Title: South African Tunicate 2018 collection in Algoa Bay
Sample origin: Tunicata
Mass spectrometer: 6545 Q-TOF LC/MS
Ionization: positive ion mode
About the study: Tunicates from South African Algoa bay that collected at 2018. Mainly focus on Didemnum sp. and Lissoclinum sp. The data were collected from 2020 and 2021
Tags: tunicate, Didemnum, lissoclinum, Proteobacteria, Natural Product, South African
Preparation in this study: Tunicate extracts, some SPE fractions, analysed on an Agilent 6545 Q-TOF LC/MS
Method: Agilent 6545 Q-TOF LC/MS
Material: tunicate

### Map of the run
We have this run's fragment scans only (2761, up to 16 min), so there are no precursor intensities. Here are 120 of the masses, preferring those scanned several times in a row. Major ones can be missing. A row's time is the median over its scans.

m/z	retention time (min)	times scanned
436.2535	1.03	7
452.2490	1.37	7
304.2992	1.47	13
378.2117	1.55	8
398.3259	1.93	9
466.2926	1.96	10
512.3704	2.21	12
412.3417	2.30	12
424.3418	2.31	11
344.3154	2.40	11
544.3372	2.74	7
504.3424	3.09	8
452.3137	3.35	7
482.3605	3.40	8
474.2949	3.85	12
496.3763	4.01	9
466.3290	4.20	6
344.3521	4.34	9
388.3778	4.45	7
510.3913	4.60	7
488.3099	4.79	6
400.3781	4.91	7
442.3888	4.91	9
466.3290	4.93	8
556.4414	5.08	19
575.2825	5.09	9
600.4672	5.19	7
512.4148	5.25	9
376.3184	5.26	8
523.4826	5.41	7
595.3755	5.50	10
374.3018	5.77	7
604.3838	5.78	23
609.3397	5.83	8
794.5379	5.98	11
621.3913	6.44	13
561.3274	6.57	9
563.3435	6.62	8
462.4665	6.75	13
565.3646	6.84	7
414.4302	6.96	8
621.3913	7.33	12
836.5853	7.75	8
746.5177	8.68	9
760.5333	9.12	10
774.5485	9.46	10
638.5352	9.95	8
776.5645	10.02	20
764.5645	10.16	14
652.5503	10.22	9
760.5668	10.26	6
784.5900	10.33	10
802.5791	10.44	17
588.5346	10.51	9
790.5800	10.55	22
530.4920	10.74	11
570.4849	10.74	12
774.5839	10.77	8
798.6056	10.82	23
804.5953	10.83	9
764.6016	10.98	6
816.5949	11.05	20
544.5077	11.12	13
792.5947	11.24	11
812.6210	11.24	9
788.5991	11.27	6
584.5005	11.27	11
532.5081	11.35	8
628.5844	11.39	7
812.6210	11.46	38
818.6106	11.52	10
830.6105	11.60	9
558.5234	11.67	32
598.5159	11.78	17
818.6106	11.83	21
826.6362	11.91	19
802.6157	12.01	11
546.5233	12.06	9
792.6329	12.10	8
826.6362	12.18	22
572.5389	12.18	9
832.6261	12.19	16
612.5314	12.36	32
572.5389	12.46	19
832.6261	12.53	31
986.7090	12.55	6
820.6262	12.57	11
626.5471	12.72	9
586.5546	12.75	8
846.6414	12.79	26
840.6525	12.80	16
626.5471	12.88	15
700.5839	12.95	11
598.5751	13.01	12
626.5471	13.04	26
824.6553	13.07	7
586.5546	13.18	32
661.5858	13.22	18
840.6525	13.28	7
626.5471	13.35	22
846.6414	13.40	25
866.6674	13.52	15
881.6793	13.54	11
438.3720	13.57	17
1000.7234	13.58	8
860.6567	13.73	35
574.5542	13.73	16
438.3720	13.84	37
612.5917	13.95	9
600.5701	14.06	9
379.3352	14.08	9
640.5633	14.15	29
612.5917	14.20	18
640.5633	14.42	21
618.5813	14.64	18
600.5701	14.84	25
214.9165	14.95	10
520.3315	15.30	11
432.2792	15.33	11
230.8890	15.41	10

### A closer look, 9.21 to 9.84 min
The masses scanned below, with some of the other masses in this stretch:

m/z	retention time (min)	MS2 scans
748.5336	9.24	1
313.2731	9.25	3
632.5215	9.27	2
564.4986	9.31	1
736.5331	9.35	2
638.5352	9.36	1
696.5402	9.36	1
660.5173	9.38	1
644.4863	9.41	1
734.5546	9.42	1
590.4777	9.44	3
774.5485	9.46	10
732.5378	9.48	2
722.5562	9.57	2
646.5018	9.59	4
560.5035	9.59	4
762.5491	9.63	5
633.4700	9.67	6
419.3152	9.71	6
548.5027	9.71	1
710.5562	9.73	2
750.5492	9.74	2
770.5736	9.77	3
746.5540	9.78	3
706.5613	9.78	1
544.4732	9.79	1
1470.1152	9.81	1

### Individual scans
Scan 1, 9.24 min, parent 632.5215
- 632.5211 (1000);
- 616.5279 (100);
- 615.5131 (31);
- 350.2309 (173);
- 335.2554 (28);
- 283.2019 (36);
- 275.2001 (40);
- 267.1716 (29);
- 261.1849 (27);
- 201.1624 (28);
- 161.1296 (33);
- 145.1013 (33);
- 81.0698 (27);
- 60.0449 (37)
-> Low-mass fragments fit 145.1013 C11H13+, 81.0698 C6H9+, 60.0449 C2H6NO+.

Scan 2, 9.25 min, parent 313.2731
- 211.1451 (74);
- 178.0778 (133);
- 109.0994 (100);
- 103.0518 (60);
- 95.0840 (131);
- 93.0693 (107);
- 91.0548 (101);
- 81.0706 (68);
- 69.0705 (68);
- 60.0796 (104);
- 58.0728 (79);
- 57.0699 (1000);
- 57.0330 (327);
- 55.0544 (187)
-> The ion is C19H37O3+. Confidence 0.98.
Fragment ions:
  m/z 55.0544 C4H7+
  m/z 57.0330 C3H5O+
  m/z 57.0699 C4H9+
  m/z 69.0705 C5H9+
  m/z 91.0548 C7H7+
  m/z 93.0693 C7H9+

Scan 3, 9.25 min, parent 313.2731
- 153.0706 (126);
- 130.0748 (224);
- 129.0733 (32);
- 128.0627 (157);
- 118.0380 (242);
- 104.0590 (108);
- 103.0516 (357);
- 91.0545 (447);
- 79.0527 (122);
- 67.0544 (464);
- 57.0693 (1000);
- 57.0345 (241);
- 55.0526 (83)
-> The ion is C19H37O3+. Confidence 0.95.
Fragment ions:
  m/z 57.0693 C4H9+
  m/z 67.0544 C5H7+
  m/z 91.0545 C7H7+

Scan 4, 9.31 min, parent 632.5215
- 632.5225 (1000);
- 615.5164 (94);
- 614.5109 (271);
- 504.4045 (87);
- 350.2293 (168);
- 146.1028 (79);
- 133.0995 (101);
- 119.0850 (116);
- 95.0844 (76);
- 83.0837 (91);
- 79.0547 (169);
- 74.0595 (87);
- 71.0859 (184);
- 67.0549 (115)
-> Neutral losses: H2O to 614.5109. Low-mass fragments fit 119.0850 C9H11+, 95.0844 C7H11+, 79.0547 C6H7+, 74.0595 C3H8NO+, 71.0859 C5H11+.

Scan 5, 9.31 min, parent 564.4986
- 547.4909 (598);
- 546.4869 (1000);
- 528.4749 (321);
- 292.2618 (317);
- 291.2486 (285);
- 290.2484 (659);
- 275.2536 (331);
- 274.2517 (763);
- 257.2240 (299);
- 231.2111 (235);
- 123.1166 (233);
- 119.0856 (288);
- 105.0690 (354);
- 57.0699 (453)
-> A weak lead: Cer 35:3;O3, C35H65NO4, [M+H]+. Confidence 0.58.
Fragment ions:
  m/z 57.0699 C4H9+
  m/z 105.0690 C8H9+
  m/z 119.0856 C9H11+
  m/z 123.1166 C9H15+
  m/z 231.2111 C17H27+
  m/z 257.2240 C19H29+
  m/z 274.2517 C19H32N+
  m/z 292.2618 C19H34NO+
  m/z 528.4749 C35H62NO2+ loss of 2 H2O
  m/z 546.4869 C35H64NO3+ loss of H2O
  m/z 547.4909 C35H65NO3+•

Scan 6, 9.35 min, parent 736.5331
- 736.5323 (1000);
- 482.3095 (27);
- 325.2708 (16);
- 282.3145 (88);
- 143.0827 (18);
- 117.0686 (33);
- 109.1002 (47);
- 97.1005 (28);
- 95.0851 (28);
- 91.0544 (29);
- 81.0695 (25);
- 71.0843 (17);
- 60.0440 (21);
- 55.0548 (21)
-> Low-mass fragments fit 117.0686 C9H9+, 109.1002 C8H13+, 97.1005 C7H13+, 95.0851 C7H11+, 91.0544 C7H7+, 81.0695 C6H9+, 60.0440 C2H6NO+, 55.0548 C4H7+.

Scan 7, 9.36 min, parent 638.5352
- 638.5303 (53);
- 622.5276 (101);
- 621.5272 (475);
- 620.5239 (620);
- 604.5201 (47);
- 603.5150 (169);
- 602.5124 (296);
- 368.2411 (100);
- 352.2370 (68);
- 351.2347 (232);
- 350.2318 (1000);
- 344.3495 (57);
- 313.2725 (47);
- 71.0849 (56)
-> C38H72NO6+; most likely C38H71NO6 as [M+H]+. No structure assigned. Confidence 0.85.
Fragment ions:
  m/z 71.0849 C5H11+
  m/z 313.2725 C19H37O3+
  m/z 344.3495 C21H46NO2+
  m/z 350.2318 C20H32NO4+
  m/z 368.2411 C20H34NO5+
  m/z 602.5124 C38H68NO4+ loss of 2 H2O
  m/z 620.5239 C38H70NO5+ loss of H2O
  m/z 621.5272 C38H71NO5+•
  m/z 638.5303 C38H72NO6+ (precursor)

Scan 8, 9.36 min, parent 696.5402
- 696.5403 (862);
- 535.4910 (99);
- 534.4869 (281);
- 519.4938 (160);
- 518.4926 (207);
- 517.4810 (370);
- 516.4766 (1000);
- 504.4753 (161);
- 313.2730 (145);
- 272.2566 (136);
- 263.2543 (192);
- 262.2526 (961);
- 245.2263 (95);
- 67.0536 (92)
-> C40H74NO8+; most likely C40H73NO8 as [M+H]+. No structure assigned. Confidence 0.94.
Fragment ions:
  m/z 67.0536 C5H7+
  m/z 245.2263 C18H29+
  m/z 262.2526 C18H32N+
  m/z 272.2566 C16H34NO2+
  m/z 313.2730 C19H37O3+
  m/z 504.4753 C33H62NO2+
  m/z 516.4766 C34H62NO2+
  m/z 518.4926 C34H64NO2+
  m/z 534.4869 C34H64NO3+
  m/z 696.5403 C40H74NO8+ (precursor)

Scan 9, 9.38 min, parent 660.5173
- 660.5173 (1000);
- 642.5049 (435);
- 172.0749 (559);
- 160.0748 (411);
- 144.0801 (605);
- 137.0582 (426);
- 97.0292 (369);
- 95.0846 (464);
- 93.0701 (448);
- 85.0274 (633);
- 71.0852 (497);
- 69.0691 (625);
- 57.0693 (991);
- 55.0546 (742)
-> Appears at about the same time as scan 7, and together they fit one molecule, C38H71NO6, as [M+H]+ there and [M+Na]+ here. So this ion is probably C38H71NNaO6+.
Fragment ions:
  m/z 55.0546 C4H7+
  m/z 57.0693 C4H9+
  m/z 69.0691 C5H9+
  m/z 71.0852 C5H11+
  m/z 85.0274 C4H5O2+
  m/z 93.0701 C7H9+
  m/z 95.0846 C7H11+
  m/z 137.0582 C8H9O2+
  m/z 144.0801 C10H10N+
  m/z 160.0748 C10H10NO+
  m/z 172.0749 C11H10NO+
  m/z 642.5049 C38H69NNaO5+ loss of H2O
  m/z 660.5173 C38H71NNaO6+ (precursor)

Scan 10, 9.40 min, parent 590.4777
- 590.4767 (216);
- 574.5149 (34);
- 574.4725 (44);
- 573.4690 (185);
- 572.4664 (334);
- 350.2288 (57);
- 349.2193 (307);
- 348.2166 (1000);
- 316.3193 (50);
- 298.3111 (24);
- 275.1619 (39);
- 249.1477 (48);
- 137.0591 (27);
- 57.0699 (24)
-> Best ion formula, uncertain: C36H64NO5+. Confidence 0.61.
Fragment ions:
  m/z 249.1477 C15H21O3+
  m/z 316.3193 C19H42NO2+
  m/z 348.2166 C20H30NO4+
  m/z 572.4664 C36H62NO4+ loss of H2O
  m/z 590.4767 C36H64NO5+ (precursor)

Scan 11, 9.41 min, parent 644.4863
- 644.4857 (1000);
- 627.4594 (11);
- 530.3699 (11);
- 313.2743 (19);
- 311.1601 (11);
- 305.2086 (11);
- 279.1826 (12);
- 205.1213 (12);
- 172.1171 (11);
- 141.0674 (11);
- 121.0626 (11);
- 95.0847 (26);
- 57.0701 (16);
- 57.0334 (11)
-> Neutral losses: NH3 to 627.4594. Low-mass fragments fit 95.0847 C7H11+, 57.0701 C4H9+, 57.0334 C3H5O+.

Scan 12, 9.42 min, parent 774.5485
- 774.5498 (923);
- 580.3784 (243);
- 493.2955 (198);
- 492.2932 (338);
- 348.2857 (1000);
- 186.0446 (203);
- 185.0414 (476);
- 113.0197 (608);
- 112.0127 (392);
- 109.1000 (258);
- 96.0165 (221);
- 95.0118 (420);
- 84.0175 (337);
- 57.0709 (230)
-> Low-mass fragments fit 109.1000 C8H13+, 95.0118 C5H3O2+.

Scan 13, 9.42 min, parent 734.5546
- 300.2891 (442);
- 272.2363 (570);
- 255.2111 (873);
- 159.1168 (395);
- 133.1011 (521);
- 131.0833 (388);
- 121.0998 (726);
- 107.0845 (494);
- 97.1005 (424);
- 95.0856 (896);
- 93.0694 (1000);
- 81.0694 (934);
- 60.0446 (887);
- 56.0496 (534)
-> Ranked ion formulas (unconfirmed): C43H76NO8+, score 0.53. The first would be C43H75NO8 as [M+H]+. Assuming C43H76NO8+: fragment formulas: 300.2891 C18H38NO2+, 272.2363 C19H30N+, 255.2111 C19H27+, 159.1168 C12H15+, 133.1011 C10H13+, 121.0998 C9H13+, 107.0845 C8H11+, 97.1005 C7H13+, 95.0856 C7H11+, 93.0694 C7H9+, 81.0694 C6H9+, 60.0446 C2H6NO+, 56.0496 C3H6N+.

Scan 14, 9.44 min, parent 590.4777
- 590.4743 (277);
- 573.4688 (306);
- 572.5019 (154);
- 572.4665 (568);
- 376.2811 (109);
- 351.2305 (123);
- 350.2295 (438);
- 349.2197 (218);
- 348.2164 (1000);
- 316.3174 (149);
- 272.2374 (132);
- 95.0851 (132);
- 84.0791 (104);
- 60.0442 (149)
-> The ion is C36H64NO5+. Confidence 0.91.
Fragment ions:
  m/z 60.0442 C2H6NO+
  m/z 95.0851 C7H11+
  m/z 272.2374 C19H30N+
  m/z 348.2164 C20H30NO4+
  m/z 350.2295 C20H32NO4+
  m/z 376.2811 C23H38NO3+
  m/z 572.4665 C36H62NO4+ loss of H2O
  m/z 590.4743 C36H64NO5+ (precursor)

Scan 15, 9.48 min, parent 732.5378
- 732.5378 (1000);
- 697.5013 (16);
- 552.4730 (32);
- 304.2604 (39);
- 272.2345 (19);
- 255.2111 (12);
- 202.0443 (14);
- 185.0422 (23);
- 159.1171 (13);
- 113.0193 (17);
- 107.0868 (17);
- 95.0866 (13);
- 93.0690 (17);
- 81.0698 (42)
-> Best ion formula, uncertain: C43H74NO8+.
Fragment ions:
  m/z 81.0698 C6H9+
  m/z 93.0690 C7H9+
  m/z 159.1171 C12H15+
  m/z 255.2111 C19H27+
  m/z 697.5013 C43H69O7+ loss of H2O + NH3
  m/z 732.5378 C43H74NO8+ (precursor)

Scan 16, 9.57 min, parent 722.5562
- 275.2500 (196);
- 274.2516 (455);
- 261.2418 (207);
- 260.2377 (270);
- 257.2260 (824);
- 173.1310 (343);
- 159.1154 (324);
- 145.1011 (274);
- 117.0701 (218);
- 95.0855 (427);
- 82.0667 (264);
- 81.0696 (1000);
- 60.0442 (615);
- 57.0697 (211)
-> Best ion formula, uncertain: C42H76NO8+. Confidence 0.68.
Fragment ions:
  m/z 57.0697 C4H9+
  m/z 60.0442 C2H6NO+
  m/z 81.0696 C6H9+
  m/z 95.0855 C7H11+
  m/z 117.0701 C9H9+
  m/z 145.1011 C11H13+
  m/z 159.1154 C12H15+
  m/z 173.1310 C13H17+
  m/z 257.2260 C19H29+
  m/z 260.2377 C18H30N+
  m/z 261.2418 C15H33O3+
  m/z 274.2516 C19H32N+

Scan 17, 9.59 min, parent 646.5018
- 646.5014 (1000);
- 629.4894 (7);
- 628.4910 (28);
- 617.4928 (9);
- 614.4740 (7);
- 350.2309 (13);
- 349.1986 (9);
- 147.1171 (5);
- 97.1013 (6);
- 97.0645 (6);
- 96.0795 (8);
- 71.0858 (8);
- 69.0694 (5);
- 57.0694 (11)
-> Best ion formula, uncertain: C37H69NNaO6+. This ion alone may not settle the call. Confidence 0.80.
Fragment ions:
  m/z 57.0694 C4H9+
  m/z 69.0694 C5H9+
  m/z 71.0858 C5H11+
  m/z 96.0795 C6H10N+
  m/z 97.0645 C6H9O+
  m/z 97.1013 C7H13+
  m/z 147.1171 C11H15+
  m/z 350.2309 C20H32NO4+
  m/z 614.4740 C36H65NNaO5+ loss of CH4O
  m/z 628.4910 C37H67NNaO5+ loss of H2O
  m/z 646.5014 C37H69NNaO6+ (precursor)

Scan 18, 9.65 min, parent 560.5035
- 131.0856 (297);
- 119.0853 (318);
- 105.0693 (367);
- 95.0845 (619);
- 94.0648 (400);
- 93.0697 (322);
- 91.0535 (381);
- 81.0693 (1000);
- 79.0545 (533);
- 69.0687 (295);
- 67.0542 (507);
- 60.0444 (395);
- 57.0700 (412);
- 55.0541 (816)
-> Best ion formula, uncertain: C36H66NO3+. This scan alone may not settle the call. Confidence 0.81.
Fragment ions:
  m/z 55.0541 C4H7+
  m/z 57.0700 C4H9+
  m/z 60.0444 C2H6NO+
  m/z 67.0542 C5H7+
  m/z 69.0687 C5H9+
  m/z 79.0545 C6H7+
  m/z 81.0693 C6H9+
  m/z 91.0535 C7H7+
  m/z 93.0697 C7H9+
  m/z 94.0648 C6H8N+
  m/z 95.0845 C7H11+
  m/z 105.0693 C8H9+
  m/z 119.0853 C9H11+
  m/z 131.0856 C10H11+

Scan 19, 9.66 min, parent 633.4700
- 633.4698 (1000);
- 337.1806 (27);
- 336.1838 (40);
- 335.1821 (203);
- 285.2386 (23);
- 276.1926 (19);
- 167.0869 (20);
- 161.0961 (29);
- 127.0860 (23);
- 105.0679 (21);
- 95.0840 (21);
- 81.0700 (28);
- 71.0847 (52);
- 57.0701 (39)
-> Best ion formula, uncertain: C36H66NaO7+. Confidence 0.58.
Fragment ions:
  m/z 57.0701 C4H9+
  m/z 71.0847 C5H11+
  m/z 81.0700 C6H9+
  m/z 161.0961 C11H13O+
  m/z 633.4698 C36H66NaO7+ (precursor)

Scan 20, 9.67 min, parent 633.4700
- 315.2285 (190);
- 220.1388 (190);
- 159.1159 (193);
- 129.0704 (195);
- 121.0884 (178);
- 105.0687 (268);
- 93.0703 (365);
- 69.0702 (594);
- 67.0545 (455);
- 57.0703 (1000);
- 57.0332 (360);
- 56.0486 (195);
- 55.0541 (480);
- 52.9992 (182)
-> Low-mass fragments fit 159.1159 C12H15+, 105.0687 C8H9+, 93.0703 C7H9+, 69.0702 C5H9+, 67.0545 C5H7+, 57.0703 C4H9+, 57.0332 C3H5O+, 56.0486 C3H6N+, 55.0541 C4H7+.

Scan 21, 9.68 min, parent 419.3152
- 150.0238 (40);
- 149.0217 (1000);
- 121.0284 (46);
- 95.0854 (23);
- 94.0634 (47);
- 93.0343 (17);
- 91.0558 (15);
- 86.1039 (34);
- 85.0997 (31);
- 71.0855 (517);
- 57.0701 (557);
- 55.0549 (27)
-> C26H43O4+; most likely C26H42O4 as [M+H]+. No structure assigned. Confidence 0.89. Likely class: Benzene and substituted derivatives. This scan alone may not settle the call.
Structure candidates for C26H42O4 [M+H]+, most likely first:
  Diisononyl phthalate, CC(C)CCCCCCOC(=O)c1ccccc1C(=O)OCCCCCCC(C)C (12%)
  Octyl decyl phthalate, CCCCCCCCCCOC(=O)c1ccccc1C(=O)OCCCCCCCC (8%)
  Dinonyl phthalate, CCCCCCCCCOC(=O)c1ccccc1C(=O)OCCCCCCCCC (3%)
  1-O-heptyl 2-O-undecyl benzene-1,2-dicarboxylate, CCCCCCCCCCCOC(=O)c1ccccc1C(=O)OCCCCCCC (3%)
  other (74%)
Fragment ions:
  m/z 57.0701 C4H9+
  m/z 71.0855 C5H11+
  m/z 121.0284 C7H5O2+
  m/z 149.0217 C8H5O3+

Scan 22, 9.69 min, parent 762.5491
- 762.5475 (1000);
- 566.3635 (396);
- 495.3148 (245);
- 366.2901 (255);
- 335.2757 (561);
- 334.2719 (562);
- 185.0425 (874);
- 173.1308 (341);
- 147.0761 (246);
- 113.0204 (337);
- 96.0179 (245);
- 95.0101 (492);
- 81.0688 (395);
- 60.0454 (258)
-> Low-mass fragments fit 81.0688 C6H9+.

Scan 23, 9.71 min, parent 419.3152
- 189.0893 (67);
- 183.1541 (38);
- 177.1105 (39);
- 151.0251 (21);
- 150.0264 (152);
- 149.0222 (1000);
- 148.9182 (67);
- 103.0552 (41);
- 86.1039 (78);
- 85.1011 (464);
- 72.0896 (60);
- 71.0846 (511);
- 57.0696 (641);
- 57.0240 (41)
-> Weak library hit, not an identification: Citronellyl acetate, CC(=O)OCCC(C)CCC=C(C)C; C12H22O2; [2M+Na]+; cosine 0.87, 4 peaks. Ranked ion formulas (unconfirmed): C26H43O4+, score 0.84. The first would be C26H42O4 as [M+H]+. Assuming C26H43O4+: fragment formulas: 189.0893 C12H13O2+, 149.0222 C8H5O3+, 85.1011 C6H13+, 71.0846 C5H11+, 57.0696 C4H9+.

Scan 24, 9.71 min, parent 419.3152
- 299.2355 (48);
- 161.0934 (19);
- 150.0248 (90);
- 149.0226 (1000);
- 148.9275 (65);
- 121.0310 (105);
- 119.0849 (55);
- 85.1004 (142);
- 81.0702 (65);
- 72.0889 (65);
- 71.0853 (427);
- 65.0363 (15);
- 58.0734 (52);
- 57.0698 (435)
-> C26H42O4, seen as [M+H]+. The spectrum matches Diisononyl phthalate, c1(C(=O)OCCCCCCC(C)C)ccccc1C(=O)OCCCCCCC(C)C (MSI level 2). The spectrum does not separate it from Maxacalcitol (C=C1C(=CC=C2CCCC3(C)C2CCC3C(C)OCCC(C)(C)O)CC(O)CC1O).
Fragment ions:
  m/z 57.0698 C4H9+
  m/z 71.0853 C5H11+
  m/z 85.1004 C6H13+
  m/z 149.0226 C8H5O3+

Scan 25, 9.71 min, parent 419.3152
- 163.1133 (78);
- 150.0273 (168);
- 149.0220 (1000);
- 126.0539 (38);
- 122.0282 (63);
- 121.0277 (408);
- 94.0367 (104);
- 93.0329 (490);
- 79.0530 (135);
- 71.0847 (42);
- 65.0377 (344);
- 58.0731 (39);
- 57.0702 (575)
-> [M+H]+, C26H42O4, CC(C)CCCCCCOC(=O)c1ccccc1C(=O)OCCCCCCC(C)C, Diisononyl phthalate [level 2] Regioisomers cannot be ruled out by MS2.
Fragment ions:
  m/z 57.0702 C4H9+
  m/z 65.0377 C5H5+
  m/z 71.0847 C5H11+
  m/z 93.0329 C6H5O+
  m/z 121.0277 C7H5O2+
  m/z 149.0220 C8H5O3+

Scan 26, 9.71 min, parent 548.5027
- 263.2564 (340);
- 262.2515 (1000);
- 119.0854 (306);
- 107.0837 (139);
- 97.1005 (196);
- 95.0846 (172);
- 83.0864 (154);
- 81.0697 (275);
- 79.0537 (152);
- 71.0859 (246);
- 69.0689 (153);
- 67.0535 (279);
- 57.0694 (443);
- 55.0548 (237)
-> Best ion formula, uncertain: C35H66NO3+. This spectrum alone may not be enough to confirm it. Confidence 0.60.
Fragment ions:
  m/z 55.0548 C4H7+
  m/z 57.0694 C4H9+
  m/z 67.0535 C5H7+
  m/z 69.0689 C5H9+
  m/z 71.0859 C5H11+
  m/z 79.0537 C6H7+
  m/z 81.0697 C6H9+
  m/z 95.0846 C7H11+
  m/z 97.1005 C7H13+
  m/z 119.0854 C9H11+
  m/z 262.2515 C18H32N+

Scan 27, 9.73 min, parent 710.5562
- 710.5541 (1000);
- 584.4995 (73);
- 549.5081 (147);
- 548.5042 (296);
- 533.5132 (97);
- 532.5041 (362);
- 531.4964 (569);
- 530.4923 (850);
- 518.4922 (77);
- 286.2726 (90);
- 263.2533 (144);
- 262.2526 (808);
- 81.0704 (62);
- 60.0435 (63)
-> A weak lead: HexCer 35:3;O2, C41H75NO8, [M+H]+. Confidence 0.60.
Fragment ions:
  m/z 60.0435 C2H6NO+
  m/z 81.0704 C6H9+
  m/z 262.2526 C18H32N+
  m/z 286.2726 C17H36NO2+
  m/z 518.4922 C34H64NO2+
  m/z 530.4923 C35H64NO2+
  m/z 531.4964 C32H67O5+
  m/z 532.5041 C35H66NO2+
  m/z 548.5042 C35H66NO3+
  m/z 584.4995 C38H66NO3+
  m/z 710.5541 C41H76NO8+ (precursor)

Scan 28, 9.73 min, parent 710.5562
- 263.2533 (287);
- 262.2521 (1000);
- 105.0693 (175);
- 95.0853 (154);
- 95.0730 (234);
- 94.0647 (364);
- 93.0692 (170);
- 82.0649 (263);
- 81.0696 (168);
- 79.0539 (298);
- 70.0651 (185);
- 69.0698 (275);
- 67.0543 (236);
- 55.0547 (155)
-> Best ion formula, uncertain: C41H76NO8+. This scan alone may not settle the call. Confidence 0.79.
Fragment ions:
  m/z 55.0547 C4H7+
  m/z 67.0543 C5H7+
  m/z 69.0698 C5H9+
  m/z 79.0539 C6H7+
  m/z 81.0696 C6H9+
  m/z 93.0692 C7H9+
  m/z 95.0853 C7H11+
  m/z 105.0693 C8H9+
  m/z 262.2521 C18H32N+

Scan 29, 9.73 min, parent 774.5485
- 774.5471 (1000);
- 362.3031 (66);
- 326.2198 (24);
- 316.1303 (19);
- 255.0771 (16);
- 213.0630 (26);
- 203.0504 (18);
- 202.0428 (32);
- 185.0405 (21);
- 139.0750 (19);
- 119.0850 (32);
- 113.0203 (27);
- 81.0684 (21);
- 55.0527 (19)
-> Low-mass fragments fit 119.0850 C9H11+.

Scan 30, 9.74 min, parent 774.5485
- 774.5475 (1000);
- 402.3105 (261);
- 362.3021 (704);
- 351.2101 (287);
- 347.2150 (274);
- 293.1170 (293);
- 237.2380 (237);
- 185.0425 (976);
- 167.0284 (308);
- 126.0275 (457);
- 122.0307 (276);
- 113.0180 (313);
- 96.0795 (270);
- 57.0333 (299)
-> Low-mass fragments fit 96.0795 C6H10N+, 57.0333 C3H5O+.

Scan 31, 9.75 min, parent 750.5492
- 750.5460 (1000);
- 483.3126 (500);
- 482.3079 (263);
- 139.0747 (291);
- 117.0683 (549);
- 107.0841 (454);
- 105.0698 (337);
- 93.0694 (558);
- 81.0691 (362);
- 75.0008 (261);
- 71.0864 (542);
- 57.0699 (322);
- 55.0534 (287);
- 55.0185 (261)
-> Low-mass fragments fit 105.0698 C8H9+, 93.0694 C7H9+, 81.0691 C6H9+, 57.0699 C4H9+, 55.0534 C4H7+, 55.0185 C3H3O+.

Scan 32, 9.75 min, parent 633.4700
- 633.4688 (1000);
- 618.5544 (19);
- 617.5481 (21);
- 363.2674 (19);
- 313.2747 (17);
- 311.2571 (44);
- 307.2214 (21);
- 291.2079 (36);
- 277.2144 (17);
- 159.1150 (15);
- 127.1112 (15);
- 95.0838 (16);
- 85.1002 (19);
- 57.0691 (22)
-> Low-mass fragments fit 85.1002 C6H13+, 57.0691 C4H9+.

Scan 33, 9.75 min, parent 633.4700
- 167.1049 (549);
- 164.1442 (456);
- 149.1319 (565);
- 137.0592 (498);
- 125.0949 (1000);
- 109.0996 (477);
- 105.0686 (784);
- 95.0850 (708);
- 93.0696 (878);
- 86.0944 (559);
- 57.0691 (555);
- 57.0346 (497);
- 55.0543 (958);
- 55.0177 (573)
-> Low-mass fragments fit 149.1319 C11H17+, 105.0686 C8H9+, 95.0850 C7H11+, 93.0696 C7H9+, 57.0691 C4H9+, 55.0543 C4H7+, 55.0177 C3H3O+.

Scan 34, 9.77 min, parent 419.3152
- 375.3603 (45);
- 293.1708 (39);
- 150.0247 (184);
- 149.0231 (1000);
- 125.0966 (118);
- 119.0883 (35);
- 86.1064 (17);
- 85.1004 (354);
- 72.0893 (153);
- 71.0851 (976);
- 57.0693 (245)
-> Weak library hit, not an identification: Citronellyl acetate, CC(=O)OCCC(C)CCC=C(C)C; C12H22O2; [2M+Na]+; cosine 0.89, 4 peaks. Ranked ion formulas (unconfirmed): C26H43O4+, score 0.80. The first would be C26H42O4 as [M+H]+. Assuming C26H43O4+: assigned product ions: 149.0231 C8H5O3+, 125.0966 C8H13O+, 85.1004 C6H13+, 71.0851 C5H11+, 57.0693 C4H9+.

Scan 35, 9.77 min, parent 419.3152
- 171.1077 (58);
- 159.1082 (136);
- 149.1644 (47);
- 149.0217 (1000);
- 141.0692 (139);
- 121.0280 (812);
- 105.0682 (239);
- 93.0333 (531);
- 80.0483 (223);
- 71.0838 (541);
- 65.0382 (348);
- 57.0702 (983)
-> [M+H]+ of Diisononyl phthalate (C26H42O4); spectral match. CC(C)CCCCCCOC(=O)c1ccccc1C(=O)OCCCCCCC(C)C A positional isomer or stereoisomer could give the same spectrum.
Fragment ions:
  m/z 57.0702 C4H9+
  m/z 65.0382 C5H5+
  m/z 93.0333 C6H5O+
  m/z 121.0280 C7H5O2+

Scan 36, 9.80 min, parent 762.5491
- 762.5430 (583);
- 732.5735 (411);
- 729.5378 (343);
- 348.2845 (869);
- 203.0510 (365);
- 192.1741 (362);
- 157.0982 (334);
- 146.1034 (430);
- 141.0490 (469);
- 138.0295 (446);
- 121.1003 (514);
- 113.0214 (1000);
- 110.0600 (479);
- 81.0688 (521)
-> Low-mass fragments fit 121.1003 C9H13+, 110.0600 C6H8NO+, 81.0688 C6H9+.

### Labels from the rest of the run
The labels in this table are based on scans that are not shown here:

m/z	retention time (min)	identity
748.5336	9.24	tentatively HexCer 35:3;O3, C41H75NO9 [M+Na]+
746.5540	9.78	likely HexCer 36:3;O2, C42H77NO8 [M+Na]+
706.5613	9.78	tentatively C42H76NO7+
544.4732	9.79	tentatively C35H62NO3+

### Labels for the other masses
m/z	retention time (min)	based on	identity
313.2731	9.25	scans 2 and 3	C19H37O3+
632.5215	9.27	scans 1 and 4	unlabelled
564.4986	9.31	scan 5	tentatively Cer 35:3;O3, C35H65NO4 [M+H]+
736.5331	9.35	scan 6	unlabelled
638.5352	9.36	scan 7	probably C38H71NO6 [M+H]+
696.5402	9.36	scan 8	probably C40H73NO8 [M+H]+
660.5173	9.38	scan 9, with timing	probably [M+Na]+ of the molecule that gives 638.5352 (C38H71NO6)
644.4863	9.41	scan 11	unlabelled
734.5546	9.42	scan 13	unlabelled
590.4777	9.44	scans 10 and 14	tentatively C36H64NO5+
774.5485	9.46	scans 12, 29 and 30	unlabelled
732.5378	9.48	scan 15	tentatively C43H74NO8+
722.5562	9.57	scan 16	tentatively C42H76NO8+
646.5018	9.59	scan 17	tentatively C37H69NNaO6+
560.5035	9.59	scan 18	tentatively C36H66NO3+
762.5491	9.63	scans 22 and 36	unlabelled
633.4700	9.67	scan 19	tentatively C36H66NaO7+
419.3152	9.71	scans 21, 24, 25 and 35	putatively Diisononyl phthalate or an isomer, C26H42O4 [M+H]+, usually a lab contaminant
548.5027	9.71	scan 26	tentatively C35H66NO3+
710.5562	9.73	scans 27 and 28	tentatively HexCer 35:3;O2, C41H75NO8 [M+H]+
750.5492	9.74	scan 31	unlabelled
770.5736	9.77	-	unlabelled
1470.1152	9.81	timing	probably [2M+Na]+ of the molecule that gives 746.5540 (likely HexCer 36:3;O2)

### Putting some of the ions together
- At 9.36 min, 2 masses probably come from one molecule, C38H71NO6: 638.5352 [M+H]+ and 660.5173 [M+Na]+.
- At 9.78 min, 2 masses probably come from one molecule, likely HexCer 36:3;O2 (C42H77NO8): 746.5540 [M+Na]+ and 1470.1152 [2M+Na]+.